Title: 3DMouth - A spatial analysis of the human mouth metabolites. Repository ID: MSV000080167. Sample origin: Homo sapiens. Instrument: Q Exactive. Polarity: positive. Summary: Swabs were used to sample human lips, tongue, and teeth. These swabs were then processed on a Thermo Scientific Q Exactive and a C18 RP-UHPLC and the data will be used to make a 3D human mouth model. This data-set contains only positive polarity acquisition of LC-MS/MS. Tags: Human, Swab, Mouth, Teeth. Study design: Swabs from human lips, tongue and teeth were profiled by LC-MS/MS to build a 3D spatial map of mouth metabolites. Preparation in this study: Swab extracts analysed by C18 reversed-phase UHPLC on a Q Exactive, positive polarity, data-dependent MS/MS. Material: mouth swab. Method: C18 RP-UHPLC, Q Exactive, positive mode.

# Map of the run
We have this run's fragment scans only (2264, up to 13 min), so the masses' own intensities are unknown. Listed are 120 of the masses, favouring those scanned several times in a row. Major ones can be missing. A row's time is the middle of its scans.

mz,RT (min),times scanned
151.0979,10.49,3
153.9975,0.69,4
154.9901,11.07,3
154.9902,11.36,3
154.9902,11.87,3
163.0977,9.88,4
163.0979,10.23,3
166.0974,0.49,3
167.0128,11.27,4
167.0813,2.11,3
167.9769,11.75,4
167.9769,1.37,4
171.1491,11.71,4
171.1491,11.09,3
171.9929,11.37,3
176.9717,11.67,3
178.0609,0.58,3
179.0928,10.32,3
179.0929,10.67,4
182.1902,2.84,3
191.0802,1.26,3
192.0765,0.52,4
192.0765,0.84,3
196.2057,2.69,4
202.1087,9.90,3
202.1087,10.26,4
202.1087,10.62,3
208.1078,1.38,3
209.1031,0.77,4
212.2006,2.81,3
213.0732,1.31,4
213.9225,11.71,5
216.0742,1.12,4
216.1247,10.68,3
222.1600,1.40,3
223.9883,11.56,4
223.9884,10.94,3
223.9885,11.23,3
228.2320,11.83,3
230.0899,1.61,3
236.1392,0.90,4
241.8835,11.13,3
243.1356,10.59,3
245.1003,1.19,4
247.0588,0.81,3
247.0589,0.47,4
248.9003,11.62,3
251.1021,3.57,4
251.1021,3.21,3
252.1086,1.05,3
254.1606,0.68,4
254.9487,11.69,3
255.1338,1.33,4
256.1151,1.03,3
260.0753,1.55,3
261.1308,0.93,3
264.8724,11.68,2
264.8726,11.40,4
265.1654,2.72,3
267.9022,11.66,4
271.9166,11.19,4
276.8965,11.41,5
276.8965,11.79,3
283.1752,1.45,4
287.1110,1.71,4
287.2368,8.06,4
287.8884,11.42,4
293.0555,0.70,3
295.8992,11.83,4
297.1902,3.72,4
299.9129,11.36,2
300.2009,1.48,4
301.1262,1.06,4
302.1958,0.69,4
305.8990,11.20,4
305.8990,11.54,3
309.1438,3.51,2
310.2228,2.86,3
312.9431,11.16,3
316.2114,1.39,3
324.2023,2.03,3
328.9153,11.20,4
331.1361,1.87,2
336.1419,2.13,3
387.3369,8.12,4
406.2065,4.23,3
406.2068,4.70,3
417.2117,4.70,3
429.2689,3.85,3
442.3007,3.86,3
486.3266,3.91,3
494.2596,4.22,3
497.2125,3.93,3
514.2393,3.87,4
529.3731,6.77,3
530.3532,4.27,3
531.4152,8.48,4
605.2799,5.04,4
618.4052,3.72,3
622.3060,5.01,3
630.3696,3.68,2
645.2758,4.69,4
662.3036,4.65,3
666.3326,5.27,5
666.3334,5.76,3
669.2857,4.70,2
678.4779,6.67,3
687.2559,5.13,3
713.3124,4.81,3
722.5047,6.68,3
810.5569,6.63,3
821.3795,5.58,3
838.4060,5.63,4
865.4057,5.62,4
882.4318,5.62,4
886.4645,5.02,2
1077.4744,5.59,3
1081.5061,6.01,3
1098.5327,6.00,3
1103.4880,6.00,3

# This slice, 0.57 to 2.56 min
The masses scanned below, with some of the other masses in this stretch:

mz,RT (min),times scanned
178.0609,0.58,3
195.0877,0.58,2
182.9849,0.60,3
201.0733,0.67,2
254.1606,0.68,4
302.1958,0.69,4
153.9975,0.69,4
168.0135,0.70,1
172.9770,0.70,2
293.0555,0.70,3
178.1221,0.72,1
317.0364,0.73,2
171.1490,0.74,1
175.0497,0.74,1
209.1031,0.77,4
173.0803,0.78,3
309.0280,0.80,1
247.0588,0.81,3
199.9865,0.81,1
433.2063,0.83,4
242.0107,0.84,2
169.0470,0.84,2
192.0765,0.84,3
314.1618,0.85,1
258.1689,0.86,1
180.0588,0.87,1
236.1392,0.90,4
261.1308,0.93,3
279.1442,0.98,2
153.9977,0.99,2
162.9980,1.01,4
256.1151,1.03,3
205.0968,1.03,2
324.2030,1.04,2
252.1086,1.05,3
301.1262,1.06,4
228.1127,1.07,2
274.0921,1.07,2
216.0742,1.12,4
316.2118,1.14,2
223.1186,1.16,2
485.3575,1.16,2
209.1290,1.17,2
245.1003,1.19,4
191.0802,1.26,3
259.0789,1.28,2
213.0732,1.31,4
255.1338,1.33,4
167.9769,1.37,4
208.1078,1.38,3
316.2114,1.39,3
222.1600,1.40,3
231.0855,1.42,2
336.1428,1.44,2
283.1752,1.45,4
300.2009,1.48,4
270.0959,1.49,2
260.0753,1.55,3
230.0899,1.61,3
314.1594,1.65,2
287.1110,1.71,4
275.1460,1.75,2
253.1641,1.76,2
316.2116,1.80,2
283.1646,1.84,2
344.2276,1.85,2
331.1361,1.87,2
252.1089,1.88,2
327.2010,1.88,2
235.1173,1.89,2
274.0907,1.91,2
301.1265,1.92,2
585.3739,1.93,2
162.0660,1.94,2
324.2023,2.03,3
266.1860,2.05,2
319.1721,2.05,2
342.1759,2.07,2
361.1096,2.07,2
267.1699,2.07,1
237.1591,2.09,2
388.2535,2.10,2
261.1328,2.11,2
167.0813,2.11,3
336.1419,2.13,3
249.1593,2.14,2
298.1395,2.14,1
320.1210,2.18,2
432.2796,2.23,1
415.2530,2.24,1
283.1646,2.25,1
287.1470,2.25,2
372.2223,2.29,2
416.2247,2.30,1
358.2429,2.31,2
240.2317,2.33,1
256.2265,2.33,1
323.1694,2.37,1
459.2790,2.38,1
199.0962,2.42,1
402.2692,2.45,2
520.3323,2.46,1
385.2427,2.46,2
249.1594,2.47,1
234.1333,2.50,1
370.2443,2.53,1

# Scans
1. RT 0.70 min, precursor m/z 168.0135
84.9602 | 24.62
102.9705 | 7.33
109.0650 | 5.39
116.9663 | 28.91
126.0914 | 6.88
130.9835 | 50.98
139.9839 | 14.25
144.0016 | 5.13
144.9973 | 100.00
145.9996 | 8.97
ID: Reads as inorganic or metal-containing ion. A better scan would help confirm this.

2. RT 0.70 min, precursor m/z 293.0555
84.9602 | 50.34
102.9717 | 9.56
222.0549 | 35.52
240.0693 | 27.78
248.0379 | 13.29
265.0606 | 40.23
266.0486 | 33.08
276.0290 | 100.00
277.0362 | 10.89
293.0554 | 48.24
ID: Reads as iron adduct ion (FeC10H18N2O3Na+).

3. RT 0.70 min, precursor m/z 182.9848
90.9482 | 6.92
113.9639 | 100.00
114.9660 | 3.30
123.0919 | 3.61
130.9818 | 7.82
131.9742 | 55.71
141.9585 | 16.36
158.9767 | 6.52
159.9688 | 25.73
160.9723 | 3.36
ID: Reads as inorganic or metal-containing ion.

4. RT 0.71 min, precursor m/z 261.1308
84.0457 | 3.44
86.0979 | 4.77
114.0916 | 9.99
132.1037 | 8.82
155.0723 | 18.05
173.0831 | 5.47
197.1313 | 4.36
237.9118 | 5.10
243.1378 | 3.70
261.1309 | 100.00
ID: Not annotated.

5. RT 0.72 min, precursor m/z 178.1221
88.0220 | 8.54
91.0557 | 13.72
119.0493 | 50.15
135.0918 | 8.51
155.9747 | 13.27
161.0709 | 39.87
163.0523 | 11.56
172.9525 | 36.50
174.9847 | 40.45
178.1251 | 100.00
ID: Losses from the precursor: C3H9N to 119.0493. Low-mass fragments fit 135.0918 C8H11N2+.

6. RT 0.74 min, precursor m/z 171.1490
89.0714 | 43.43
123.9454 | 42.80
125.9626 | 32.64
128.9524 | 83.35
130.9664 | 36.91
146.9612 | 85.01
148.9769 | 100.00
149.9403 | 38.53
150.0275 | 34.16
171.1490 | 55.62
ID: Best ion formula, uncertain: C9H19N2O+. A better scan would help confirm this. Some main peaks are unassigned, so the spectrum may be mixed.

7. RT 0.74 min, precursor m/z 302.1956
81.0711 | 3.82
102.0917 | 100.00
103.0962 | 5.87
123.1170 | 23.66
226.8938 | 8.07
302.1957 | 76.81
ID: [M+H]+ of C15H27NO5; best candidate, uncertain: CC1(C)CC(OC(=O)CCC(=O)O)CC(C)(C)N1CCO.
Peaks:
  302.1957 = precursor
  123.1170 = C9H15+
  102.0917 = C5H12NO+
Structure candidates for C15H27NO5 [M+H]+, most likely first:
  CC1(C)CC(OC(=O)CCC(=O)O)CC(C)(C)N1CCO 65%
  CC1(C)CC(O)CC(C)(C)N1CCOC(=O)CCC(=O)O 5%
  CCON1C(C)(C)CC(OC(=O)CCC(=O)O)CC1(C)C 4%
  CC(O)N1C(C)(C)CC(OC(=O)CCC(=O)O)CC1(C)C 3%
  other 23%

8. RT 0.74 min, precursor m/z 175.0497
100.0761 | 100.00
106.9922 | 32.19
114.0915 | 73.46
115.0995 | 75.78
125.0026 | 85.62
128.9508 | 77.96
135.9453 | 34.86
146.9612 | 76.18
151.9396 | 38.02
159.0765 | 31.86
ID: Best ion formula, uncertain: C9H7N2O2+. Another ion of the same compound would help confirm this. Some main peaks are unassigned, so the spectrum may be mixed.

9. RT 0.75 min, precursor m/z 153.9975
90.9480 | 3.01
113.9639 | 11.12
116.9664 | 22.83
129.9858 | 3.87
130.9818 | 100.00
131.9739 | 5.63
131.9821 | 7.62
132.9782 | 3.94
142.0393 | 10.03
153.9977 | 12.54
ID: Reads as inorganic or metal-containing ion.

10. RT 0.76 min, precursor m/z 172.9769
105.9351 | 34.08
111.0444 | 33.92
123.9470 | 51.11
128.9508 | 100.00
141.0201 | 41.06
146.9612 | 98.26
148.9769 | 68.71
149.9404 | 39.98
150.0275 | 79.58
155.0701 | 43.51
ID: Reads as inorganic or metal-containing ion.

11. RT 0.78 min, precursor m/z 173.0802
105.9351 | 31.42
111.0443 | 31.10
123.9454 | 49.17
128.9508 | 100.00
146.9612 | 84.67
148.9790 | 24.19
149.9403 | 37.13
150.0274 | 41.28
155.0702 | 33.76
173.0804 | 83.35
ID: The ion is C8H13O4+. May be an in-source fragment. Some main peaks are unassigned, so the spectrum may be mixed.

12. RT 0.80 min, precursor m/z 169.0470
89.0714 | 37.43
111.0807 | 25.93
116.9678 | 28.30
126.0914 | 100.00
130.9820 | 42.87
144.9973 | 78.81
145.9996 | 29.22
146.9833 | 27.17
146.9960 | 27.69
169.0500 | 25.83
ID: Best ion formula, uncertain: C6H10NaO4+. A better scan would help confirm this. Some main peaks are unassigned, so the spectrum may be mixed.

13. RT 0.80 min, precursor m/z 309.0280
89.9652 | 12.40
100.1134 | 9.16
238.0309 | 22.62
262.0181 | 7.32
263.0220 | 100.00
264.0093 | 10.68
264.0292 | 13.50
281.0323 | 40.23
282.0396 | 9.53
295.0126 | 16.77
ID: Tentative formulas, best first: C11H9N4O5S+, score 0.29. Losses from the precursor: CO to 281.0323, CH2O2 to 263.0220. Low-mass fragments fit 100.1134 C6H14N+.

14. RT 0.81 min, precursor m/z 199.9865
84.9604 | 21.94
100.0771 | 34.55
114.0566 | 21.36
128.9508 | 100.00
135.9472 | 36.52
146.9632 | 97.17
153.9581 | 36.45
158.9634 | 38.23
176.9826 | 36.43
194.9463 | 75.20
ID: Reads as inorganic or metal-containing ion.

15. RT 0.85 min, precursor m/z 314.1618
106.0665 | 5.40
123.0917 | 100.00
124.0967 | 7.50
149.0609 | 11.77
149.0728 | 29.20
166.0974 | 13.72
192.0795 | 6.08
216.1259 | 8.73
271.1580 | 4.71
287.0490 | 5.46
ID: C16H20N5O2+; most likely C16H19N5O2 as [M+H]+. No structure assigned.
Peaks:
  271.1580 = C15H19N4O+
  216.1259 = C11H14N5+
  166.0974 = C8H12N3O+
  149.0609 = C9H9O2+
  123.0917 = C7H11N2+
  106.0665 = C7H8N+

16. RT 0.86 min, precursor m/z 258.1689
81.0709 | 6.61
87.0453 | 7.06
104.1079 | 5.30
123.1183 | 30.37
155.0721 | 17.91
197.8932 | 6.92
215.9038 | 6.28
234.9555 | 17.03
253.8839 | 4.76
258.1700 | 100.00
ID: Best ion formula, uncertain: C13H24NO4+.

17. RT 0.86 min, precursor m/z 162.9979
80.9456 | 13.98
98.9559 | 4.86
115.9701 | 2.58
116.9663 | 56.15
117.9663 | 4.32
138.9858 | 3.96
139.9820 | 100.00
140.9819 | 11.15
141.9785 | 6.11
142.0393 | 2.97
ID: Reads as inorganic or metal-containing ion.

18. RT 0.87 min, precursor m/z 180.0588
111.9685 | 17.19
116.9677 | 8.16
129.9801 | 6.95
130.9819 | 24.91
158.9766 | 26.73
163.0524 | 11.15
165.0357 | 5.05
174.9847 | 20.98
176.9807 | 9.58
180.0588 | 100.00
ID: No confident match or formula.

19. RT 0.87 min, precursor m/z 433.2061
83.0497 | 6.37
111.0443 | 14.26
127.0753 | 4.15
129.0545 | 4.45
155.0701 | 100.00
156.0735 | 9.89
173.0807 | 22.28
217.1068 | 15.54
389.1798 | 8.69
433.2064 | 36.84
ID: [M+H]+ of C20H32O10; best candidate, uncertain: 1,4,7,14,17,20-hexaoxacyclohexacosane-8,13,21,26-tetrone, O=C1CCCCC(=O)OCCOCCOC(=O)CCCCC(=O)OCCOCCO1. Class: Carboxylic acids and derivatives.
Peaks:
  433.2064 = precursor
  389.1798 = C18H29O9+
  217.1068 = C10H17O5+
  173.0807 = C8H13O4+
  129.0545 = C6H9O3+
  127.0753 = C7H11O2+
  111.0443 = C6H7O2+
  83.0497 = C5H7O+
Structure candidates for C20H32O10 [M+H]+, most likely first:
  1,4,7,14,17,20-hexaoxacyclohexacosane-8,13,21,26-tetrone, O=C1CCCCC(=O)OCCOCCOC(=O)CCCCC(=O)OCCOCCO1 67%
  other 33%

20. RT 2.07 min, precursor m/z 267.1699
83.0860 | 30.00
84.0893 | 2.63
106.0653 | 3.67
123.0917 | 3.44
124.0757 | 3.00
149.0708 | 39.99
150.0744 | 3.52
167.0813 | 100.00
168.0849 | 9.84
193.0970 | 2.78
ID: Best ion formula, uncertain: C14H23N2O3+.
Peaks:
  167.0813 = C8H11N2O2+
  149.0708 = C8H9N2O+
  83.0860 = C6H11+

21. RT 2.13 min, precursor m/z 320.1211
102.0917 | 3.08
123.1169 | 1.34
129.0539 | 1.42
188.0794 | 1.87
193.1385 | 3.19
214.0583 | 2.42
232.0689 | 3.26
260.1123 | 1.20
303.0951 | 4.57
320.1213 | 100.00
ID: C13H19N3NaO5+; most likely C13H19N3O5 as [M+Na]+. No structure assigned. Class: Benzene and substituted derivatives.
Peaks:
  320.1213 = precursor
  303.0951 = C13H16N2NaO5+
  260.1123 = C12H17N2NaO3+•
  232.0689 = C9H11N3NaO3+
  214.0583 = C9H9N3NaO2+
  188.0794 = C8H11N3NaO+
  129.0539 = C6H9O3+
  123.1169 = C9H15+
  102.0917 = C5H12NO+

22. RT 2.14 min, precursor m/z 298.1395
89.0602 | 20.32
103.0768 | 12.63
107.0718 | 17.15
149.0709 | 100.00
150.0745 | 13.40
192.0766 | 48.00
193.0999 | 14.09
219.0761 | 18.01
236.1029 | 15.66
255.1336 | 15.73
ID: Comes out with scan 21, and the two masses fit one molecule, C13H19N3O5, as [M+Na]+ there and [M+H]+ here. That would make the ion C13H20N3O5+.
Peaks:
  255.1336 = C12H19N2O4+
  236.1029 = C11H14N3O3+
  219.0761 = C11H11N2O3+
  192.0766 = C9H10N3O2+
  149.0709 = C8H9N2O+
  89.0602 = C4H9O2+

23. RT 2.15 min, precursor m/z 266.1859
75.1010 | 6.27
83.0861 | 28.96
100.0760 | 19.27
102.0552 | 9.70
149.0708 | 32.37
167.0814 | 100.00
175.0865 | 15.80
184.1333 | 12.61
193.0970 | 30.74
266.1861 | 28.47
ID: The ion is C14H24N3O2+. Class: Benzene and substituted derivatives.
Peaks:
  266.1861 = precursor
  193.0970 = C10H13N2O2+
  184.1333 = C10H18NO2+
  167.0814 = C8H11N2O2+
  149.0708 = C8H9N2O+
  102.0552 = C4H8NO2+
  100.0760 = C5H10NO+
  83.0861 = C6H11+

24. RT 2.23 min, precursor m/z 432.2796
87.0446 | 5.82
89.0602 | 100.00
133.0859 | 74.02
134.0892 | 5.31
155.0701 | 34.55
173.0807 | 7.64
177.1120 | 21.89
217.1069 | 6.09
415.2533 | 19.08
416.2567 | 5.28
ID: Likely Nonaethylene glycol, OCCOCCOCCOCCOCCOCCOCCOCCOCCO (C18H38O10, [M+NH4]+). Class: Organooxygen compounds.
Peaks:
  415.2533 = C18H39O10+
  217.1069 = C10H17O5+
  177.1120 = C8H17O4+
  173.0807 = C8H13O4+
  89.0602 = C4H9O2+
  87.0446 = C4H7O2+
Structure candidates for C18H38O10 [M+NH4]+, most likely first:
  Nonaethylene glycol, OCCOCCOCCOCCOCCOCCOCCOCCOCCO 85%
  other 15%

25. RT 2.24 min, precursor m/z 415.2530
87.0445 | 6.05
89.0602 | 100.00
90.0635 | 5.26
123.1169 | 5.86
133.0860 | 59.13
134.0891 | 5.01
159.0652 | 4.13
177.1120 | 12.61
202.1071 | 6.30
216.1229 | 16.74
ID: Elutes with scan 24, and together they fit one molecule, C18H38O10, as [M+NH4]+ there and [M+H]+ here. Formula C18H38O10, ion [M+H]+. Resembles Nonaethylene glycol (OCCOCCOCCOCCOCCOCCOCCOCCOCCO) but not peak for peak; possibly an isomer.
Peaks:
  177.1120 = C8H17O4+
  89.0602 = C4H9O2+
  87.0445 = C4H7O2+

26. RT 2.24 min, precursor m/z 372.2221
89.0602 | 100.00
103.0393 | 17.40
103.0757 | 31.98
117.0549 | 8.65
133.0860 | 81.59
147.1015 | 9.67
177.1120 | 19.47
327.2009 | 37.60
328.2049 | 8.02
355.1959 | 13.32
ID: C15H34NO9+; most likely C15H30O9 as [M+NH4]+. No structure assigned. Class: Carboxylic acids and derivatives.
Peaks:
  355.1959 = C15H31O9+
  327.2009 = C14H31O8+
  177.1120 = C8H17O4+
  147.1015 = C7H15O3+
  117.0549 = C5H9O3+
  103.0757 = C5H11O2+
  103.0393 = C4H7O3+
  89.0602 = C4H9O2+
Structure candidates for C15H30O9 [M+NH4]+, most likely first:
  O=C(O)CCOCCOCCOCCOCCOCCOCCO 43%
  COC(=O)COCCOCCOCCOCCOCCOCCO 9%
  other 48%

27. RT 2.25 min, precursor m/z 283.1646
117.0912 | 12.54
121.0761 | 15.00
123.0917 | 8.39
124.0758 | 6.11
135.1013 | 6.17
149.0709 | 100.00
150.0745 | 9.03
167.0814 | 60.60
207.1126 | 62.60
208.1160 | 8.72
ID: C14H23N2O4+; most likely C14H22N2O4 as [M+H]+. No structure assigned.
Peaks:
  207.1126 = C11H15N2O2+
  167.0814 = C8H11N2O2+
  149.0709 = C8H9N2O+
  135.1013 = C6H15O3+
  124.0758 = C7H10NO+
  123.0917 = C7H11N2+
  121.0761 = C7H9N2+
  117.0912 = C6H13O2+

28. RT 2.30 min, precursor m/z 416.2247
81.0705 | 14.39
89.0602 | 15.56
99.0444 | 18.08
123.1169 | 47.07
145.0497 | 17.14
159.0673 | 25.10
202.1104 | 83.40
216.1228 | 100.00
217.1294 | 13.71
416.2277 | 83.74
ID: C20H34NO8+; most likely C20H33NO8 as [M+H]+. No structure assigned.
Peaks:
  416.2277 = precursor
  216.1228 = C10H18NO4+
  159.0673 = C10H9NO+•
  145.0497 = C6H9O4+
  123.1169 = C9H15+
  99.0444 = C5H7O2+
  89.0602 = C4H9O2+
  81.0705 = C6H9+

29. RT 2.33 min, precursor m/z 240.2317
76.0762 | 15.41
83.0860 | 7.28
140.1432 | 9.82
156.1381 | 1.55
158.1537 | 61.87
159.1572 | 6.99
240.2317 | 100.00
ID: The ion is C15H30NO+. Class: Organonitrogen compounds.
Peaks:
  240.2317 = precursor
  158.1537 = C9H20NO+
  140.1432 = C9H18N+
  83.0860 = C6H11+
  76.0762 = C3H10NO+

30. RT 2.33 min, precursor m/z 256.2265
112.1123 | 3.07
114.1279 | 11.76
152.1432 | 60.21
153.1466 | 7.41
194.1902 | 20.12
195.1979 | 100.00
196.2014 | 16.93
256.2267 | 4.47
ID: The ion is C15H30NO2+.
Peaks:
  256.2267 = precursor
  194.1902 = C13H24N+
  152.1432 = C10H18N+
  114.1279 = C7H16N+

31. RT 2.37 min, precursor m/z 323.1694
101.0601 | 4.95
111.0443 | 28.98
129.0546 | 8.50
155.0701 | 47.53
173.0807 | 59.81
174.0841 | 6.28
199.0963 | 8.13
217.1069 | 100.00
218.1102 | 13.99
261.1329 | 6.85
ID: The ion is C14H27O8+. Class: Fatty Acyls.
Peaks:
  261.1329 = C12H21O6+
  217.1069 = C10H17O5+
  173.0807 = C8H13O4+
  129.0546 = C6H9O3+
  111.0443 = C6H7O2+
  101.0601 = C5H9O2+

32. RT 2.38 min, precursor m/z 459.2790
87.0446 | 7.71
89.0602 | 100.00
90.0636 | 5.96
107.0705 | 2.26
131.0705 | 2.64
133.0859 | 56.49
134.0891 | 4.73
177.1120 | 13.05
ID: C20H42O11, seen as [M+H]+; assigned to decaethylene glycol, OCCOCCOCCOCCOCCOCCOCCOCCOCCOCCO.
Peaks:
  177.1120 = C8H17O4+
  89.0602 = C4H9O2+
  87.0446 = C4H7O2+
Structure candidates for C20H42O11 [M+H]+, most likely first:
  decaethylene glycol, OCCOCCOCCOCCOCCOCCOCCOCCOCCOCCO 91%
  other 9%

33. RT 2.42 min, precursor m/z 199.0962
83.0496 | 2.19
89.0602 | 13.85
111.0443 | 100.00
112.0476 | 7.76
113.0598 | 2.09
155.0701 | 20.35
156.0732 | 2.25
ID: The ion is C10H15O4+.
Peaks:
  111.0443 = C6H7O2+
  89.0602 = C4H9O2+

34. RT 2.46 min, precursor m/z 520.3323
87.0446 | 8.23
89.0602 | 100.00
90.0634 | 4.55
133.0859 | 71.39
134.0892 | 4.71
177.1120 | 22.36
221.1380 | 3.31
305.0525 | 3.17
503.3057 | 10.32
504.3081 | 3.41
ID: [M+NH4]+ of undecaethylene glycol (C22H46O12); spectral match. OCCOCCOCCOCCOCCOCCOCCOCCOCCOCCOCCO.
Peaks:
  503.3057 = C22H47O12+
  221.1380 = C10H21O5+
  177.1120 = C8H17O4+
  89.0602 = C4H9O2+
  87.0446 = C4H7O2+

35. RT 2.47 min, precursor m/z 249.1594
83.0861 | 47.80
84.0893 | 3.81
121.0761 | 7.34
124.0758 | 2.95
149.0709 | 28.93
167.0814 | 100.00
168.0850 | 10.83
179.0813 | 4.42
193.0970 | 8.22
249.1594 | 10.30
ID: C14H21N2O2+; most likely C14H20N2O2 as [M+H]+. No structure assigned. Class: Benzene and substituted derivatives.
Peaks:
  249.1594 = precursor
  193.0970 = C10H13N2O2+
  179.0813 = C9H11N2O2+
  167.0814 = C8H11N2O2+
  149.0709 = C8H9N2O+
  121.0761 = C7H9N2+
  83.0861 = C6H11+

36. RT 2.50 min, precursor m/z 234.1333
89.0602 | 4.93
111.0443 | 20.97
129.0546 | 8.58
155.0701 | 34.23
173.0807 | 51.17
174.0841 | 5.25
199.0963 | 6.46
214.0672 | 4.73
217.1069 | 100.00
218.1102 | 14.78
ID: The ion is C10H20NO5+.
Peaks:
  217.1069 = C10H17O5+
  199.0963 = C10H15O4+
  173.0807 = C8H13O4+
  129.0546 = C6H9O3+
  111.0443 = C6H7O2+
  89.0602 = C4H9O2+

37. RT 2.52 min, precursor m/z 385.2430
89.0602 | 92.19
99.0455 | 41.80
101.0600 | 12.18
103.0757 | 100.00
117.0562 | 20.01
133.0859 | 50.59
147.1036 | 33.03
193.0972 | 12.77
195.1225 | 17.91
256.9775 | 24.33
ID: C17H37O9+; most likely C17H36O9 as [M+H]+. No structure assigned. Class: Organooxygen compounds.
Peaks:
  195.1225 = C8H19O5+
  103.0757 = C5H11O2+
  101.0600 = C5H9O2+
  89.0602 = C4H9O2+
Structure candidates for C17H36O9 [M+H]+, most likely first:
  COCCOCCOCCOCCOCCOCCOCCOCCO 62%
  other 38%

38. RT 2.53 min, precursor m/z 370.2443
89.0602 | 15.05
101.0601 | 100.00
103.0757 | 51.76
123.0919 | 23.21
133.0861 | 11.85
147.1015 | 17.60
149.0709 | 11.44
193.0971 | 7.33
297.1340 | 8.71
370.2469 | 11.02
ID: C16H36NO8+; most likely C16H32O8 as [M+NH4]+. No structure assigned.
Peaks:
  370.2469 = precursor
  147.1015 = C7H15O3+
  103.0757 = C5H11O2+
  101.0601 = C5H9O2+
  89.0602 = C4H9O2+
Structure candidates for C16H32O8 [M+NH4]+, most likely first:
  CCC(=O)OCCOCCOCCOCCOCCOCCOC 19%
  COCCOCCOCCOCCOCCOCCOCC1CO1 13%
  COCCOCCOCCOCCOCCOCCOCCC=O 9%
  COCCOCCOCCOCCOCCOCCOCC(C)=O (in silico) 4%
  other 55%

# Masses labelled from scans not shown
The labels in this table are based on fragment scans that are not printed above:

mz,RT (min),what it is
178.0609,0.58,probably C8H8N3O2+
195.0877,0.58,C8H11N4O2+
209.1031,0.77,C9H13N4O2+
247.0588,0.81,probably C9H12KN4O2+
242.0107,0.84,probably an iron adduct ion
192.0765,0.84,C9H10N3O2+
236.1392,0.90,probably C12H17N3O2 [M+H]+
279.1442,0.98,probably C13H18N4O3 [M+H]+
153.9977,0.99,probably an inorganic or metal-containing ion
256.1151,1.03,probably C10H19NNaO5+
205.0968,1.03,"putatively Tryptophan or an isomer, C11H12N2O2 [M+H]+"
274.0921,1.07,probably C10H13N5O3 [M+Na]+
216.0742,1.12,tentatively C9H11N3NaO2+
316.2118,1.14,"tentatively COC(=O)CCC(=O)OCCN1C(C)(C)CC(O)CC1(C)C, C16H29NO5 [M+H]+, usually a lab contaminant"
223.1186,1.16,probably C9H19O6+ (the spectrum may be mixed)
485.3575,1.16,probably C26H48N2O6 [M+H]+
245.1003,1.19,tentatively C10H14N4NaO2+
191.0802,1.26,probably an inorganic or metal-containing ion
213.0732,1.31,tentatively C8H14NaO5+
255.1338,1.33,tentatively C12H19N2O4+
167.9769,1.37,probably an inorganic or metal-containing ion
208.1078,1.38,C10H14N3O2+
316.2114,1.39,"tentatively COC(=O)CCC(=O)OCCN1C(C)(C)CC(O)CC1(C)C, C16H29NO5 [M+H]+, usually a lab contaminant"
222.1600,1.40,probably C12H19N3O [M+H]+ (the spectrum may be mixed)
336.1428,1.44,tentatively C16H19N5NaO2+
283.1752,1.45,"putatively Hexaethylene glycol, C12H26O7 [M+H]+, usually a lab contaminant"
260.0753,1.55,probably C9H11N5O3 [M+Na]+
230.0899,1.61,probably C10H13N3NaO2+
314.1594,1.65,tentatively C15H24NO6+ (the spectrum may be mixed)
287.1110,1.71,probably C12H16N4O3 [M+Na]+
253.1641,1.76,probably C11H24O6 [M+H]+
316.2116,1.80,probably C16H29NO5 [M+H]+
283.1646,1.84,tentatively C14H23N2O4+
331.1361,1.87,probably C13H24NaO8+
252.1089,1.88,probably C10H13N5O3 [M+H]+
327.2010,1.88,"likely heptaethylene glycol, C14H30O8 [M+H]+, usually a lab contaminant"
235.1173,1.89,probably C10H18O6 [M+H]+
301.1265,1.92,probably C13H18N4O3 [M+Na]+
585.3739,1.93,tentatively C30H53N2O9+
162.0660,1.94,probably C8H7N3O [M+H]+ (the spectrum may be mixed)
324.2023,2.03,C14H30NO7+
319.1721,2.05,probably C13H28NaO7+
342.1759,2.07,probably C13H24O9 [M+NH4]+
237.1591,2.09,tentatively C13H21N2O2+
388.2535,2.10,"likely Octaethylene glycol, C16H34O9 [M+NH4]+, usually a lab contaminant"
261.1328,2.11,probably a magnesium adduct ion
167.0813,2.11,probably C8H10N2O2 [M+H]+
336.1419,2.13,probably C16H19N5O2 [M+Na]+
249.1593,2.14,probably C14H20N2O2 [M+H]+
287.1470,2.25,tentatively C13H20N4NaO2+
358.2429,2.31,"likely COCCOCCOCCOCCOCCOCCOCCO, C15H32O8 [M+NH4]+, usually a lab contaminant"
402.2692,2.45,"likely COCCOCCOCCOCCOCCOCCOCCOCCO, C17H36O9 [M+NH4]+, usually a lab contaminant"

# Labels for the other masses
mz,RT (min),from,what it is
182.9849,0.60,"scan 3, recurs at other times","probably an inorganic or metal-containing ion (perhaps background, or a peak's tail)"
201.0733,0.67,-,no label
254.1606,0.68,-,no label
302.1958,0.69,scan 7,"tentatively CC1(C)CC(OC(=O)CCC(=O)O)CC(C)(C)N1CCO, C15H27NO5 [M+H]+, usually a lab contaminant"
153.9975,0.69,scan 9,probably an inorganic or metal-containing ion
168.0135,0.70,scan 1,probably an inorganic or metal-containing ion
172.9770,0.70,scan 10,probably an inorganic or metal-containing ion
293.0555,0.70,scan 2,probably an iron adduct ion
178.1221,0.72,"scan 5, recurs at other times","no label (perhaps background, or a peak's tail)"
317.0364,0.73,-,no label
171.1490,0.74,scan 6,tentatively C9H19N2O+ (the spectrum may be mixed)
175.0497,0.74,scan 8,tentatively C9H7N2O2+ (the spectrum may be mixed)
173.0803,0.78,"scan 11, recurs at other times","probably C8H13O4+ (the spectrum may be mixed) (perhaps background, or a peak's tail)"
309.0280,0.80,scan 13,no label
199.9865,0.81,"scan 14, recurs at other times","probably an inorganic or metal-containing ion (perhaps background, or a peak's tail)"
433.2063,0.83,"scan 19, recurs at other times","tentatively 1,4,7,14,17,20-hexaoxacyclohexacosane-8,13,21,26-tetrone, C20H32O10 [M+H]+, usually a lab contaminant (perhaps background, or a peak's tail)"
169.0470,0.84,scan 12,tentatively C6H10NaO4+ (the spectrum may be mixed)
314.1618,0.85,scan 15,probably C16H19N5O2 [M+H]+
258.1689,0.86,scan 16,tentatively C13H24NO4+
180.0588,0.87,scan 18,no label
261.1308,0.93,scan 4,no label
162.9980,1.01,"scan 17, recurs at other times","probably an inorganic or metal-containing ion (perhaps background, or a peak's tail)"
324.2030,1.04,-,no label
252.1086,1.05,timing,probably [M+H]+ of the molecule that gives 274.0921 (C10H13N5O3)
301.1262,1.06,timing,probably [M+Na]+ of the molecule that gives 279.1442 (C13H18N4O3)
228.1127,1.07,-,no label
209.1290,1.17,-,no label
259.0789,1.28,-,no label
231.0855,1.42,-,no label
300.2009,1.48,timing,"probably [M+NH4]+ of the molecule that gives 283.1752 (putatively Hexaethylene glycol), usually a lab contaminant"
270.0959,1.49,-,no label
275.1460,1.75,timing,probably [M+Na]+ of the molecule that gives 253.1641 (C11H24O6)
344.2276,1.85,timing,"probably [M+NH4]+ of the molecule that gives 327.2010 (likely heptaethylene glycol), usually a lab contaminant"
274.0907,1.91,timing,probably [M+Na]+ of the molecule that gives 252.1089 (C10H13N5O3)
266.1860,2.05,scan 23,C14H24N3O2+
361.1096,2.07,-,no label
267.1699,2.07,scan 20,tentatively C14H23N2O3+
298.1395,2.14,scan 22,probably C13H19N3O5 [M+H]+
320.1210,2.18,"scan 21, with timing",probably [M+Na]+ of the molecule that gives 298.1395 (C13H19N3O5)
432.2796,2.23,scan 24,"likely Nonaethylene glycol, C18H38O10 [M+NH4]+, usually a lab contaminant"
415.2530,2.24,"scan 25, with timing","probably [M+H]+ of the molecule that gives 432.2796 (likely Nonaethylene glycol), usually a lab contaminant"
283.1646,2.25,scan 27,probably C14H22N2O4 [M+H]+
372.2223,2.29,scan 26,probably C15H30O9 [M+NH4]+
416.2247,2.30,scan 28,probably C20H33NO8 [M+H]+
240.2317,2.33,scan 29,C15H30NO+
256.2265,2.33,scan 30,C15H30NO2+
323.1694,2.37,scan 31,C14H27O8+
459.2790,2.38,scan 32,"decaethylene glycol, C20H42O11 [M+H]+, usually a lab contaminant"
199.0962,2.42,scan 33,C10H15O4+
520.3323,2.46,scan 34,"putatively undecaethylene glycol, C22H46O12 [M+NH4]+, usually a lab contaminant"
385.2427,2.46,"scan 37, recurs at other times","probably C17H36O9 [M+H]+ (perhaps background, or a peak's tail)"
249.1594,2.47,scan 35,probably C14H20N2O2 [M+H]+
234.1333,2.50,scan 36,"C10H20NO5+, in a PEG-type series, so probably a contaminant"
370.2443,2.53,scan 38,probably C16H32O8 [M+NH4]+

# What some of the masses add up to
- At 0.98 min, 2 masses probably come from one molecule, C13H18N4O3: 279.1442 [M+H]+ and 301.1262 [M+Na]+.
- At 1.07 min, 2 masses probably come from one molecule, C10H13N5O3: 274.0921 [M+Na]+ and 252.1086 [M+H]+.
- At 1.45 min, 2 masses probably come from one molecule, putatively Hexaethylene glycol (C12H26O7), usually a lab contaminant: 283.1752 [M+H]+ and 300.2009 [M+NH4]+.
- At 1.76 min, 2 masses probably come from one molecule, C11H24O6: 253.1641 [M+H]+ and 275.1460 [M+Na]+.
- At 1.88 min, 2 masses probably come from one molecule, likely heptaethylene glycol (C14H30O8), usually a lab contaminant: 327.2010 [M+H]+ and 344.2276 [M+NH4]+.
- At 1.88 min, 2 masses probably come from one molecule, C10H13N5O3: 252.1089 [M+H]+ and 274.0907 [M+Na]+.
- At 2.14 min, 2 masses probably come from one molecule, C13H19N3O5: 298.1395 [M+H]+ and 320.1210 [M+Na]+.
- At 2.23 min, 2 masses probably come from one molecule, likely Nonaethylene glycol (C18H38O10), usually a lab contaminant: 432.2796 [M+NH4]+ and 415.2530 [M+H]+.